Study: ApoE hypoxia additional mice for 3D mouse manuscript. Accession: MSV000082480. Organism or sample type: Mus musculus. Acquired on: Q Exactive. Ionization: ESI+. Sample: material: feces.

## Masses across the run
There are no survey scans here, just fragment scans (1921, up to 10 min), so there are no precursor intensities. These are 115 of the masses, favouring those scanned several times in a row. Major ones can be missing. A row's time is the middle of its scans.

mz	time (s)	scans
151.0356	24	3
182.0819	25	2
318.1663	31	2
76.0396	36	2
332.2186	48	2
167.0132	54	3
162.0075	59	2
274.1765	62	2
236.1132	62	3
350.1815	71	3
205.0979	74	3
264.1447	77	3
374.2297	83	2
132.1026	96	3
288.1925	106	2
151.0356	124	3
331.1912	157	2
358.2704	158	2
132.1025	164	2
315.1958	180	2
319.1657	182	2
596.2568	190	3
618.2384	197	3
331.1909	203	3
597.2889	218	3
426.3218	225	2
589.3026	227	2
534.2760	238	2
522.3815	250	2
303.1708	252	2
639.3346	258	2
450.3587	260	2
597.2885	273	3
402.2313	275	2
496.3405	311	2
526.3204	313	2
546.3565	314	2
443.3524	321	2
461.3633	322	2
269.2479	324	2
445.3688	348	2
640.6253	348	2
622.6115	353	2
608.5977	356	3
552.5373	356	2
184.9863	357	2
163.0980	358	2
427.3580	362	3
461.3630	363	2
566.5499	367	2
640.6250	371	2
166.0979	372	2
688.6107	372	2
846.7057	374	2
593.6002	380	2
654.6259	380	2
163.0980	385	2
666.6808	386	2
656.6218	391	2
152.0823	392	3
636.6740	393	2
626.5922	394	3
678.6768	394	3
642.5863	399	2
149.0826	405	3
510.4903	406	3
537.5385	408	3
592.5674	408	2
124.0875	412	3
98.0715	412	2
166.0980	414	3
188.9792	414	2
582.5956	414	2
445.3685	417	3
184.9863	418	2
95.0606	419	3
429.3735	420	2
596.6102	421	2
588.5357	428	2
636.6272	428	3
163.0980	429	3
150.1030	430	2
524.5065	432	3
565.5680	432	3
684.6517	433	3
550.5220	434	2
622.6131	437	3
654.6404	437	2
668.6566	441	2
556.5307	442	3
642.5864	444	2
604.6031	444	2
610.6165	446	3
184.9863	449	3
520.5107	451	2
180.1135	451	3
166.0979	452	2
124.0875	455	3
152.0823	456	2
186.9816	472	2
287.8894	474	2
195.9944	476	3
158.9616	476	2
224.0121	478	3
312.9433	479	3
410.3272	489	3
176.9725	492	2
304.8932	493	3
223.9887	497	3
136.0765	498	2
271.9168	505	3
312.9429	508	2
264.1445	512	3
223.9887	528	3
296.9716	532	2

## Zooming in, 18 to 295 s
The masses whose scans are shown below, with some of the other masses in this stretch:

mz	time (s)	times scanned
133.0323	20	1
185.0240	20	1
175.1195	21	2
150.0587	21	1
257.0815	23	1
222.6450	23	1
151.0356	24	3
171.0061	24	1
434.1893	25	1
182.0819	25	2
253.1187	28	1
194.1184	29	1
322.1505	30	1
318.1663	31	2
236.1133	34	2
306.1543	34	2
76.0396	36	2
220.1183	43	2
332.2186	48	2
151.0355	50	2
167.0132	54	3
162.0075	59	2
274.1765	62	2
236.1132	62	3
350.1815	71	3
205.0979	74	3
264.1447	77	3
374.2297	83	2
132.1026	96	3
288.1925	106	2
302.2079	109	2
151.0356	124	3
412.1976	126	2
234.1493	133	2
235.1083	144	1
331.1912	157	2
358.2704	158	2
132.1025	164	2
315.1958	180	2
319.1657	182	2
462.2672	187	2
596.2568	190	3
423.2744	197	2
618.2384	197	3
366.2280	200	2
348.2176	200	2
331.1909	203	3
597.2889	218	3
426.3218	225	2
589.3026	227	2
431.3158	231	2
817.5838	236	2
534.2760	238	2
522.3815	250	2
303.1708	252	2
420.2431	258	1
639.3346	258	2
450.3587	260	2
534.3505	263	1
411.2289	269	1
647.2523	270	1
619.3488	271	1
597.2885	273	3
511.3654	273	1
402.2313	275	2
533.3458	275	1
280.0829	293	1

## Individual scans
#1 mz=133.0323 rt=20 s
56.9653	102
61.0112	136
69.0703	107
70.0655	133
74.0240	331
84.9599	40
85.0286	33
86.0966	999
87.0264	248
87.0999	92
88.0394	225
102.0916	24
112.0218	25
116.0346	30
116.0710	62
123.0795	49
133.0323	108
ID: Mass differences fit CH2O2 to 87.0264. Small ions: 69.0703 C5H9+. No confident formula. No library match.

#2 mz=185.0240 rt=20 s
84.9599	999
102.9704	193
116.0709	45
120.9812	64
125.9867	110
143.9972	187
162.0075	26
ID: Reads as calcium adduct ion (CaC5H9N2O3+).

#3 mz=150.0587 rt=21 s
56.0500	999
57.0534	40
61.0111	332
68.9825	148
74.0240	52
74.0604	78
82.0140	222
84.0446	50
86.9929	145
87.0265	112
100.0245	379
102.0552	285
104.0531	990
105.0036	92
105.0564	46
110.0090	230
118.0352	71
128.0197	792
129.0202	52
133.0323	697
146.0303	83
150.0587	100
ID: Methionine, CSCCC(N)C(=O)O; C5H11NO2S, [M+H]+. No standard was run.
Ranked candidates for C5H11NO2S [M+H]+:
- Methionine, CSCCC(N)C(=O)O 92%
- none of these 8%
Peak formulas, by exact mass:
- 56.0500 C3H6N+ loss of C2H6O2S
- 61.0111 C2H5S+ loss of C3H7NO2
- 74.0240 C2H4NO2+ loss of C3H8S
- 74.0604 C3H8NO+ loss of C2H4OS
- 84.0446 C4H6NO+
- 87.0265 C4H7S+ loss of CH5NO2
- 102.0552 C4H8NO2+ loss of CH4S
- 104.0531 C4H10NS+ loss of CH2O2
- 133.0323 C5H9O2S+ loss of NH3
- 150.0587 C5H12NO2S+ (precursor)

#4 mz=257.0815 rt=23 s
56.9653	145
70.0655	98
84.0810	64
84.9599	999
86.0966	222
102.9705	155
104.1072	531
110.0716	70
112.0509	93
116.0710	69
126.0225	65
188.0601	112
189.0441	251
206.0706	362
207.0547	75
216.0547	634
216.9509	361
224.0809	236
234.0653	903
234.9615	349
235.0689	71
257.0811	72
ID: Reads as calcium adduct ion (CaC9H17N2O4+).

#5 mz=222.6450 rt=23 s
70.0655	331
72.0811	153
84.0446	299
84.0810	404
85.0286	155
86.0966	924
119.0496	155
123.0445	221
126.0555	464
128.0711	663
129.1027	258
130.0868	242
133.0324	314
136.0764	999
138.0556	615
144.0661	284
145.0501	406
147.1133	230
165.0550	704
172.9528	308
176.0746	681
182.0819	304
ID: No confident formula. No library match.

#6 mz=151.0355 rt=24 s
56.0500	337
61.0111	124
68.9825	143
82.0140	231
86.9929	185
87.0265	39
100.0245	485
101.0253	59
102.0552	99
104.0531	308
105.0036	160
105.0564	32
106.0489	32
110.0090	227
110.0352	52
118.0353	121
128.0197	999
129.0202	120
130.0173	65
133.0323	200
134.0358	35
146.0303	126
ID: Reads as magnesium adduct ion (MgC5H7N2O2+). A better scan would help confirm this.

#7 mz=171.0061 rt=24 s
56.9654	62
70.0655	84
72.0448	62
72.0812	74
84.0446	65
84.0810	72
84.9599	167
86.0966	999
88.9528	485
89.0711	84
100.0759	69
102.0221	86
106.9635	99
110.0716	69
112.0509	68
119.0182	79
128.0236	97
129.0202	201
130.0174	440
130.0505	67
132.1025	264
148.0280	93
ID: No confident formula. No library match.

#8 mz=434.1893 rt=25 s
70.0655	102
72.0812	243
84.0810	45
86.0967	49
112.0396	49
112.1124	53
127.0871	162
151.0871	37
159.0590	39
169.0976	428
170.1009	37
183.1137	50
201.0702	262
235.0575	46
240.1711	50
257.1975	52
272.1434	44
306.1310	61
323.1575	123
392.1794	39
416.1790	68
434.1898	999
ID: Ion C17H32N5O4S2+, likely [M+H]+ of C17H31N5O4S2; structure open. Likely class: Carboxylic acids and derivatives.
Peak formulas, by exact mass:
- 70.0655 C4H8N+
- 72.0812 C4H10N+
- 84.0810 C5H10N+
- 86.0967 C5H12N+
- 112.0396 C5H6NO2+
- 112.1124 C7H14N+
- 127.0871 C6H11N2O+
- 151.0871 C8H11N2O+
- 159.0590 C6H11N2OS+
- 169.0976 C8H13N2O2+
- 183.1137 C9H15N2O2+
- 240.1711 C12H22N3O2+
- 257.1975 C12H25N4O2+
- 272.1434 C12H22N3O2S+
- 306.1310 C12H24N3O2S2+
- 323.1575 C12H27N4O2S2+
- 392.1794 C15H30N5O3S2+ loss of C2H2O
- 416.1790 C17H30N5O3S2+ loss of H2O
- 434.1898 C17H32N5O4S2+ (precursor)

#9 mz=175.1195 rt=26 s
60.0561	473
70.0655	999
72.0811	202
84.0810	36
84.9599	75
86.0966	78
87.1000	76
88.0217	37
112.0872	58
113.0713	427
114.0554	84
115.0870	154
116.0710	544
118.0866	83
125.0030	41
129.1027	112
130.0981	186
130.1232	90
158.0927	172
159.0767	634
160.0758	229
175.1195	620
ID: [M+H]+ of C6H14N4O2, probably Arginine, NC(N)=NCCCC(N)C(=O)O. Likely class: Carboxylic acids and derivatives.
Ranked candidates for C6H14N4O2 [M+H]+:
- Arginine, NC(N)=NCCCC(N)C(=O)O 79%
- none of these 21%
Peak formulas, by exact mass:
- 70.0655 C4H8N+
- 72.0811 C4H10N+
- 86.0966 C5H12N+ loss of CH3N3O2
- 112.0872 C5H10N3+ loss of CH5NO2
- 113.0713 C5H9N2O+ loss of CH6N2O
- 114.0554 C5H8NO2+ loss of CH7N3
- 115.0870 C5H11N2O+ loss of CH4N2O
- 116.0710 C5H10NO2+ (*CCCC(N)C(=O)O)
- 118.0866 C5H12NO2+ (*CCCC(N)C(=O)O)
- 130.0981 C5H12N3O+ loss of CH3NO
- 158.0927 C6H12N3O2+ loss of NH3
- 175.1195 C6H15N4O2+ (precursor)

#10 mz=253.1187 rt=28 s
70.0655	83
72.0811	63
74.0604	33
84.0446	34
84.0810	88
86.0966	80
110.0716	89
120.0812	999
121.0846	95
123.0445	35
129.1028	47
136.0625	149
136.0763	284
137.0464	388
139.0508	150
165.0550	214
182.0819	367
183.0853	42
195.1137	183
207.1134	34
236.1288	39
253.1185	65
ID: Tentatively H-Phe-Ser-OH, NC(Cc1ccccc1)C(=O)NC(CO)C(=O)O or a related isomer (C12H16N2O4, [M+H]+).
Ranked candidates for C12H16N2O4 [M+H]+:
- H-Phe-Ser-OH, NC(Cc1ccccc1)C(=O)NC(CO)C(=O)O 40%
- CC(N)C(=O)NC(Cc1ccc(O)cc1)C(=O)O 7%
- none of these 53%
Peak formulas, by exact mass:
- 70.0655 C4H8N+
- 72.0811 C4H10N+
- 84.0810 C5H10N+
- 86.0966 C5H12N+
- 120.0812 C8H10N+
- 129.1028 C6H13N2O+
- 136.0763 C8H10NO+
- 139.0508 C6H7N2O2+
- 165.0550 C9H9O3+ loss of C3H8N2O
- 182.0819 C9H12NO3+ loss of C3H5NO
- 195.1137 C10H15N2O2+ loss of C2H2O2
- 253.1185 C12H17N2O4+ (precursor)

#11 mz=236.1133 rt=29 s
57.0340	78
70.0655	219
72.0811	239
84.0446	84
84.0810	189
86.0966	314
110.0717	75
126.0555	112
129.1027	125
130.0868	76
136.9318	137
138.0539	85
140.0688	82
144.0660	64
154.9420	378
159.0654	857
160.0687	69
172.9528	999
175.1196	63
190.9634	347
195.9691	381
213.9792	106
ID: Composition C9H18NO6+; not identified further. Much of the strong signal is not assigned to this ion.

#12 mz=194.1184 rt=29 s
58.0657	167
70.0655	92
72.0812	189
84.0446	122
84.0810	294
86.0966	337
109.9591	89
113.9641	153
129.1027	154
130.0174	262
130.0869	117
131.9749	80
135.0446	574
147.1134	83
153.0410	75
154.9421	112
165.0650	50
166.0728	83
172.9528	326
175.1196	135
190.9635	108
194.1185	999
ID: Ion formula probably C11H16NO2+.
Peak formulas, by exact mass:
- 58.0657 C3H8N+
- 70.0655 C4H8N+
- 72.0812 C4H10N+
- 84.0446 C4H6NO+
- 84.0810 C5H10N+
- 86.0966 C5H12N+
- 130.0869 C6H12NO2+ loss of C5H4
- 135.0446 C8H7O2+ loss of C3H9N
- 194.1185 C11H16NO2+ (precursor)

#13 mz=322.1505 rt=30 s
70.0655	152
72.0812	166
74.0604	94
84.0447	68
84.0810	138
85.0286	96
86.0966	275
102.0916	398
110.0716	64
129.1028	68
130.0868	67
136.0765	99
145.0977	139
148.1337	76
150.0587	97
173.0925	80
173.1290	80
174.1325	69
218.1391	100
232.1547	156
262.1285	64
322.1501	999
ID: Ion formula probably C13H24NO8+.
Peak formulas, by exact mass:
- 70.0655 C4H8N+
- 72.0812 C4H10N+
- 74.0604 C3H8NO+
- 84.0447 C4H6NO+
- 84.0810 C5H10N+
- 85.0286 C4H5O2+
- 86.0966 C5H12N+
- 102.0916 C5H12NO+
- 130.0868 C6H12NO2+
- 136.0765 C8H10NO+
- 148.1337 C7H18NO2+
- 218.1391 C10H20NO4+
- 232.1547 C11H22NO4+ loss of C2H2O4
- 262.1285 C11H20NO6+ loss of C2H4O2
- 322.1501 C13H24NO8+ (precursor)

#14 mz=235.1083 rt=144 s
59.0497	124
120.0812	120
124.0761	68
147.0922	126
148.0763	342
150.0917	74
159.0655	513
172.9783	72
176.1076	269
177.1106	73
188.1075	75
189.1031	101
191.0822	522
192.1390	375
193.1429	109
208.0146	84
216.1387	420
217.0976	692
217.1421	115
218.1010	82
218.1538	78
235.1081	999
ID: Ion C12H15N2O3+, likely [M+H]+ of C12H14N2O3; structure open.
Ranked candidates for C12H14N2O3 [M+H]+:
- RH-1, CC1=C(N2CC2)C(=O)C(CO)=C(N2CC2)C1=O 15%
- 3-(2-hydroxyethyl)-1,7-dimethylquinazoline-2,4-dione, Cc1ccc2c(=O)n(CCO)c(=O)n(C)c2c1 3%
- none of these 82%
Peak formulas, by exact mass:
- 59.0497 C3H7O+
- 120.0812 C8H10N+
- 124.0761 C7H10NO+
- 147.0922 C9H11N2+ loss of C3H4O3
- 148.0763 C9H10NO+ loss of C3H5NO2
- 150.0917 C9H12NO+ loss of C3H3NO2
- 176.1076 C11H14NO+ loss of CHNO2
- 189.1031 C11H13N2O+ loss of CH2O2
- 191.0822 C10H11N2O2+ loss of C2H4O
- 217.0976 C12H13N2O2+ loss of H2O
- 235.1081 C12H15N2O3+ (precursor)

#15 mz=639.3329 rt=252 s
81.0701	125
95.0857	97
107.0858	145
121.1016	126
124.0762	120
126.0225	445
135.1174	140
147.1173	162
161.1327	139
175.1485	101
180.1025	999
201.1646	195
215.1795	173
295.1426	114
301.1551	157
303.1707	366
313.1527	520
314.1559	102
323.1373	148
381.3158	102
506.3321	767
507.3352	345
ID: Ion C29H55N2O9S2+, likely [M+NH4]+ of C29H51NO9S2; structure open.
Peak formulas, by exact mass:
- 81.0701 C6H9+
- 95.0857 C7H11+
- 107.0858 C8H11+
- 121.1016 C9H13+
- 124.0762 C7H10NO+
- 126.0225 C2H8NO3S+
- 135.1174 C10H15+
- 147.1173 C11H15+
- 161.1327 C12H17+
- 175.1485 C13H19+
- 180.1025 C10H14NO2+
- 201.1646 C15H21+
- 215.1795 C16H23+
- 301.1551 C17H21N2O3+
- 303.1707 C17H23N2O3+
- 381.3158 C27H41O+
- 506.3321 C25H48NO9+

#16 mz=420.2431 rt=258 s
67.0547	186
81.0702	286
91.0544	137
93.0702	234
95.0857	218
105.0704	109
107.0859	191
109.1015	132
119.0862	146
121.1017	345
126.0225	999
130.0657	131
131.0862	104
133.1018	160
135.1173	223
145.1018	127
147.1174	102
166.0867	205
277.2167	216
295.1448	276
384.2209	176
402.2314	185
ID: Ion C20H38NO6S+, likely [M+H]+ of C20H37NO6S; structure open.
Peak formulas, by exact mass:
- 67.0547 C5H7+
- 81.0702 C6H9+
- 91.0544 C7H7+
- 93.0702 C7H9+
- 95.0857 C7H11+
- 105.0704 C8H9+
- 107.0859 C8H11+
- 109.1015 C8H13+
- 119.0862 C9H11+
- 121.1017 C9H13+
- 126.0225 C2H8NO3S+
- 130.0657 C9H8N+
- 131.0862 C10H11+
- 133.1018 C10H13+
- 135.1173 C10H15+
- 145.1018 C11H13+
- 147.1174 C11H15+
- 166.0867 C9H12NO2+
- 277.2167 C18H29O2+
- 384.2209 C20H34NO4S+ loss of 2 H2O
- 402.2314 C20H36NO5S+ loss of H2O

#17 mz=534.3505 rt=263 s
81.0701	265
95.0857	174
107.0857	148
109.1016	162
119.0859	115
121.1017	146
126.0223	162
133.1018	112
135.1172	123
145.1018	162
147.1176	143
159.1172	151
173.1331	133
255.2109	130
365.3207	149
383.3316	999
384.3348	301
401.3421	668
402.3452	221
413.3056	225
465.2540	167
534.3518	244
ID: Small ions: 173.1331 C13H17+, 159.1172 C12H15+, 147.1176 C11H15+, 145.1018 C11H13+, 135.1172 C10H15+, 133.1018 C10H13+, 121.1017 C9H13+, 119.0859 C9H11+, 109.1016 C8H13+, 107.0857 C8H11+, 95.0857 C7H11+, 81.0701 C6H9+. No confident formula. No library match.

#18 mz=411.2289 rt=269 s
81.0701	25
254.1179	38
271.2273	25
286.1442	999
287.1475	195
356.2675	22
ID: Formula candidates: C24H31N2O4+ 0.26. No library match.

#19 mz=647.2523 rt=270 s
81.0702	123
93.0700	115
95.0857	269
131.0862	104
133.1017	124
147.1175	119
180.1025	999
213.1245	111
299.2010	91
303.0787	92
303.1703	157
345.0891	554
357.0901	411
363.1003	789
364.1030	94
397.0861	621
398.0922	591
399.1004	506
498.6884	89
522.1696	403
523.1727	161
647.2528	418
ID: Small ions: 147.1175 C11H15+, 133.1017 C10H13+, 131.0862 C10H11+, 95.0857 C7H11+, 93.0700 C7H9+, 81.0702 C6H9+. Formula candidates: C40H36N2NaO5+ 0.20. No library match.

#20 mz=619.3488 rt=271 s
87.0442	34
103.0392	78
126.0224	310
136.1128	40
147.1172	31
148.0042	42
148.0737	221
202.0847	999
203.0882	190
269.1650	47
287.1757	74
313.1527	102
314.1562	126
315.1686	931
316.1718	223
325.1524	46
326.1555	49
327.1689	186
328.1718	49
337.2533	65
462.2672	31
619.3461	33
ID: [M+Na]+ of C33H48N4O6, probably Stercobilinogen, CCC1C(=O)NC(Cc2[nH]c(Cc3[nH]c(CC4NC(=O)C(C)C4CC)c(C)c3CCC(=O)O)c(CCC(=O)O)c2C)C1C.
Ranked candidates for C33H48N4O6 [M+Na]+:
- Stercobilinogen, CCC1C(=O)NC(Cc2[nH]c(Cc3[nH]c(CC4NC(=O)C(C)C4CC)c(C)c3CCC(=O)O)c(CCC(=O)O)c2C)C1C 74%
- none of these 26%
Peak formulas, by exact mass:
- 103.0392 C4H7O3+
- 148.0737 C7H11NNaO+
- 202.0847 C10H13NNaO2+
- 269.1650 C17H21N2O+
- 287.1757 C17H23N2O2+
- 314.1562 C22H20NO+
- 326.1555 C23H20NO+
- 327.1689 C17H24N2NaO3+
- 337.2533 C24H33O+
- 619.3461 C33H48N4NaO6+ (precursor)

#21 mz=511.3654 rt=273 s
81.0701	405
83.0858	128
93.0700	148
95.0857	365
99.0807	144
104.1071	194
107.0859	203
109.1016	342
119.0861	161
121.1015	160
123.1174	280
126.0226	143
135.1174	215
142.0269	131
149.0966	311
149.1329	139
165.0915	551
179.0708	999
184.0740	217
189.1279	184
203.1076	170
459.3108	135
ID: Ion C29H51O7+, likely [M+H]+ of C29H50O7; structure open.
Ranked candidates for C29H50O7 [M+H]+:
- CC1=C(C)C(=O)C(CCC(C)(O)CCCC(C)(O)CCCC(C)(O)CCC(O)C(C)(C)O)=C(C)C1=O (in silico) 12%
- none of these 88%
Peak formulas, by exact mass:
- 81.0701 C6H9+
- 83.0858 C6H11+
- 93.0700 C7H9+
- 95.0857 C7H11+
- 99.0807 C6H11O+
- 107.0859 C8H11+
- 109.1016 C8H13+
- 119.0861 C9H11+
- 121.1015 C9H13+
- 123.1174 C9H15+
- 135.1174 C10H15+
- 142.0269 C6H6O4+•
- 149.0966 C10H13O+
- 149.1329 C11H17+
- 165.0915 C10H13O2+
- 179.0708 C10H11O3+
- 189.1279 C13H17O+
- 203.1076 C13H15O2+
- 459.3108 C28H43O5+

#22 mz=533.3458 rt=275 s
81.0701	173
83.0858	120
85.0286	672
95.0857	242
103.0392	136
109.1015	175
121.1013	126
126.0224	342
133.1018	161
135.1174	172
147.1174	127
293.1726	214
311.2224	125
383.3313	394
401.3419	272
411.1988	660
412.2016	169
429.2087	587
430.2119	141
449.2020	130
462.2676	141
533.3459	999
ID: Comes out with scan 21, and the two masses fit one molecule, C29H50O7, as [M+H]+ there and [M+Na]+ here. So this ion is probably C29H50NaO7+.
Peak formulas, by exact mass:
- 81.0701 C6H9+
- 83.0858 C6H11+
- 85.0286 C4H5O2+
- 95.0857 C7H11+
- 103.0392 C4H7O3+
- 109.1015 C8H13+
- 121.1013 C9H13+
- 133.1018 C10H13+
- 135.1174 C10H15+
- 147.1174 C11H15+
- 293.1726 C15H26NaO4+
- 311.2224 C18H31O4+
- 383.3313 C27H43O+
- 533.3459 C29H50NaO7+ (precursor)

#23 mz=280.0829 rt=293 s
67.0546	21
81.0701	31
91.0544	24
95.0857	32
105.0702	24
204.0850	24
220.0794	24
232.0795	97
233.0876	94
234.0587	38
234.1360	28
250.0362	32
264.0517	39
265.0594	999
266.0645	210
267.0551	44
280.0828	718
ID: Formula candidates: C14H18NOS2+ 0.43; C13H14NO6+ 0.08. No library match.

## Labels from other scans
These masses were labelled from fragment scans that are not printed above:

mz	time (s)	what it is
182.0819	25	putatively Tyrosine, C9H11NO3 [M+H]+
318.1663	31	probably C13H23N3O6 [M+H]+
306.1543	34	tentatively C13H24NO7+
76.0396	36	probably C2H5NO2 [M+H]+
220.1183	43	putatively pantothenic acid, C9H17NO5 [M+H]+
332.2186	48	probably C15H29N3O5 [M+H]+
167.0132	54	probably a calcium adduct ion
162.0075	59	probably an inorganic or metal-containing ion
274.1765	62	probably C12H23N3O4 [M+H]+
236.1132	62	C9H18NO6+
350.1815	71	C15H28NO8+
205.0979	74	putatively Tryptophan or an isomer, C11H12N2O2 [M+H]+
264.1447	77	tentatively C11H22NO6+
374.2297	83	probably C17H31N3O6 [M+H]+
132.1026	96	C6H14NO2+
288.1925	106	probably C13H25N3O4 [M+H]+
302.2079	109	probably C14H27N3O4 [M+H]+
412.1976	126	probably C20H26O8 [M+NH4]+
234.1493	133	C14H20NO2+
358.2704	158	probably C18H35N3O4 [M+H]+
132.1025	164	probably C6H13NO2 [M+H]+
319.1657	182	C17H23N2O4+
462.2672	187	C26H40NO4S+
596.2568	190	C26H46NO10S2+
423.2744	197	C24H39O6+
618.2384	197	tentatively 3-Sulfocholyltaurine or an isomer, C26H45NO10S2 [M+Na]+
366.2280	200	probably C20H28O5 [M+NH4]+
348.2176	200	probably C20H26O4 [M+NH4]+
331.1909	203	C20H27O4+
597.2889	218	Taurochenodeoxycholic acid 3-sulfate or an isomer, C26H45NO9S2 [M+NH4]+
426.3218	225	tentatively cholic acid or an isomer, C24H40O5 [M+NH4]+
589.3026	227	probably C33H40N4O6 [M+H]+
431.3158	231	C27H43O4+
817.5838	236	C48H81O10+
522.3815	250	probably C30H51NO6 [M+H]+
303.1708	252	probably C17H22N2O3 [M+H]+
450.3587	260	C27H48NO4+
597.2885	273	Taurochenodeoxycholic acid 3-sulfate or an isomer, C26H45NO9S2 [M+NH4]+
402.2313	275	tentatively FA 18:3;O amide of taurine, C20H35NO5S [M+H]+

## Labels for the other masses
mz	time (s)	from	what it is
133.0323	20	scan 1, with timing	probably [M+H-NH3]+ of the molecule that gives 150.0587 (Methionine)
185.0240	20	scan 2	probably a calcium adduct ion
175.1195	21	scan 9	likely Arginine, C6H14N4O2 [M+H]+
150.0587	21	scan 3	Methionine, C5H11NO2S [M+H]+
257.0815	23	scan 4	probably a calcium adduct ion
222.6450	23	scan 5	unknown
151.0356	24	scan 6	probably a magnesium adduct ion
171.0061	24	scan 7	unknown
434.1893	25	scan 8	probably C17H31N5O4S2 [M+H]+
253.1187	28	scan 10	tentatively H-Phe-Ser-OH or an isomer, C12H16N2O4 [M+H]+
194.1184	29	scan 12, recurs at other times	tentatively C11H16NO2+ (perhaps background, or a peak's tail)
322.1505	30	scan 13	tentatively C13H24NO8+
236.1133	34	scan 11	probably C9H18NO6+ (the spectrum may be mixed)
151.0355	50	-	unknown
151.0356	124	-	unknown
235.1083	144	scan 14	probably C12H14N2O3 [M+H]+
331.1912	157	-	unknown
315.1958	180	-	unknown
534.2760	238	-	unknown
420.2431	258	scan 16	probably C20H37NO6S [M+H]+
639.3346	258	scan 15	probably C29H51NO9S2 [M+NH4]+
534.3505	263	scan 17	unknown
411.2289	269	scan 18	unknown
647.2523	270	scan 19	unknown
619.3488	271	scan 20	likely Stercobilinogen, C33H48N4O6 [M+Na]+
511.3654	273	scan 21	probably C29H50O7 [M+H]+
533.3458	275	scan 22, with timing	probably [M+Na]+ of the molecule that gives 511.3654 (C29H50O7)
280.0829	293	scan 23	unknown

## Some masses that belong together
- At 21 s, 2 masses probably come from one molecule, Methionine (C5H11NO2S): 150.0587 [M+H]+ and 133.0323 [M+H-NH3]+.
- At 273 s, 2 masses probably come from one molecule, C29H50O7: 511.3654 [M+H]+ and 533.3458 [M+Na]+.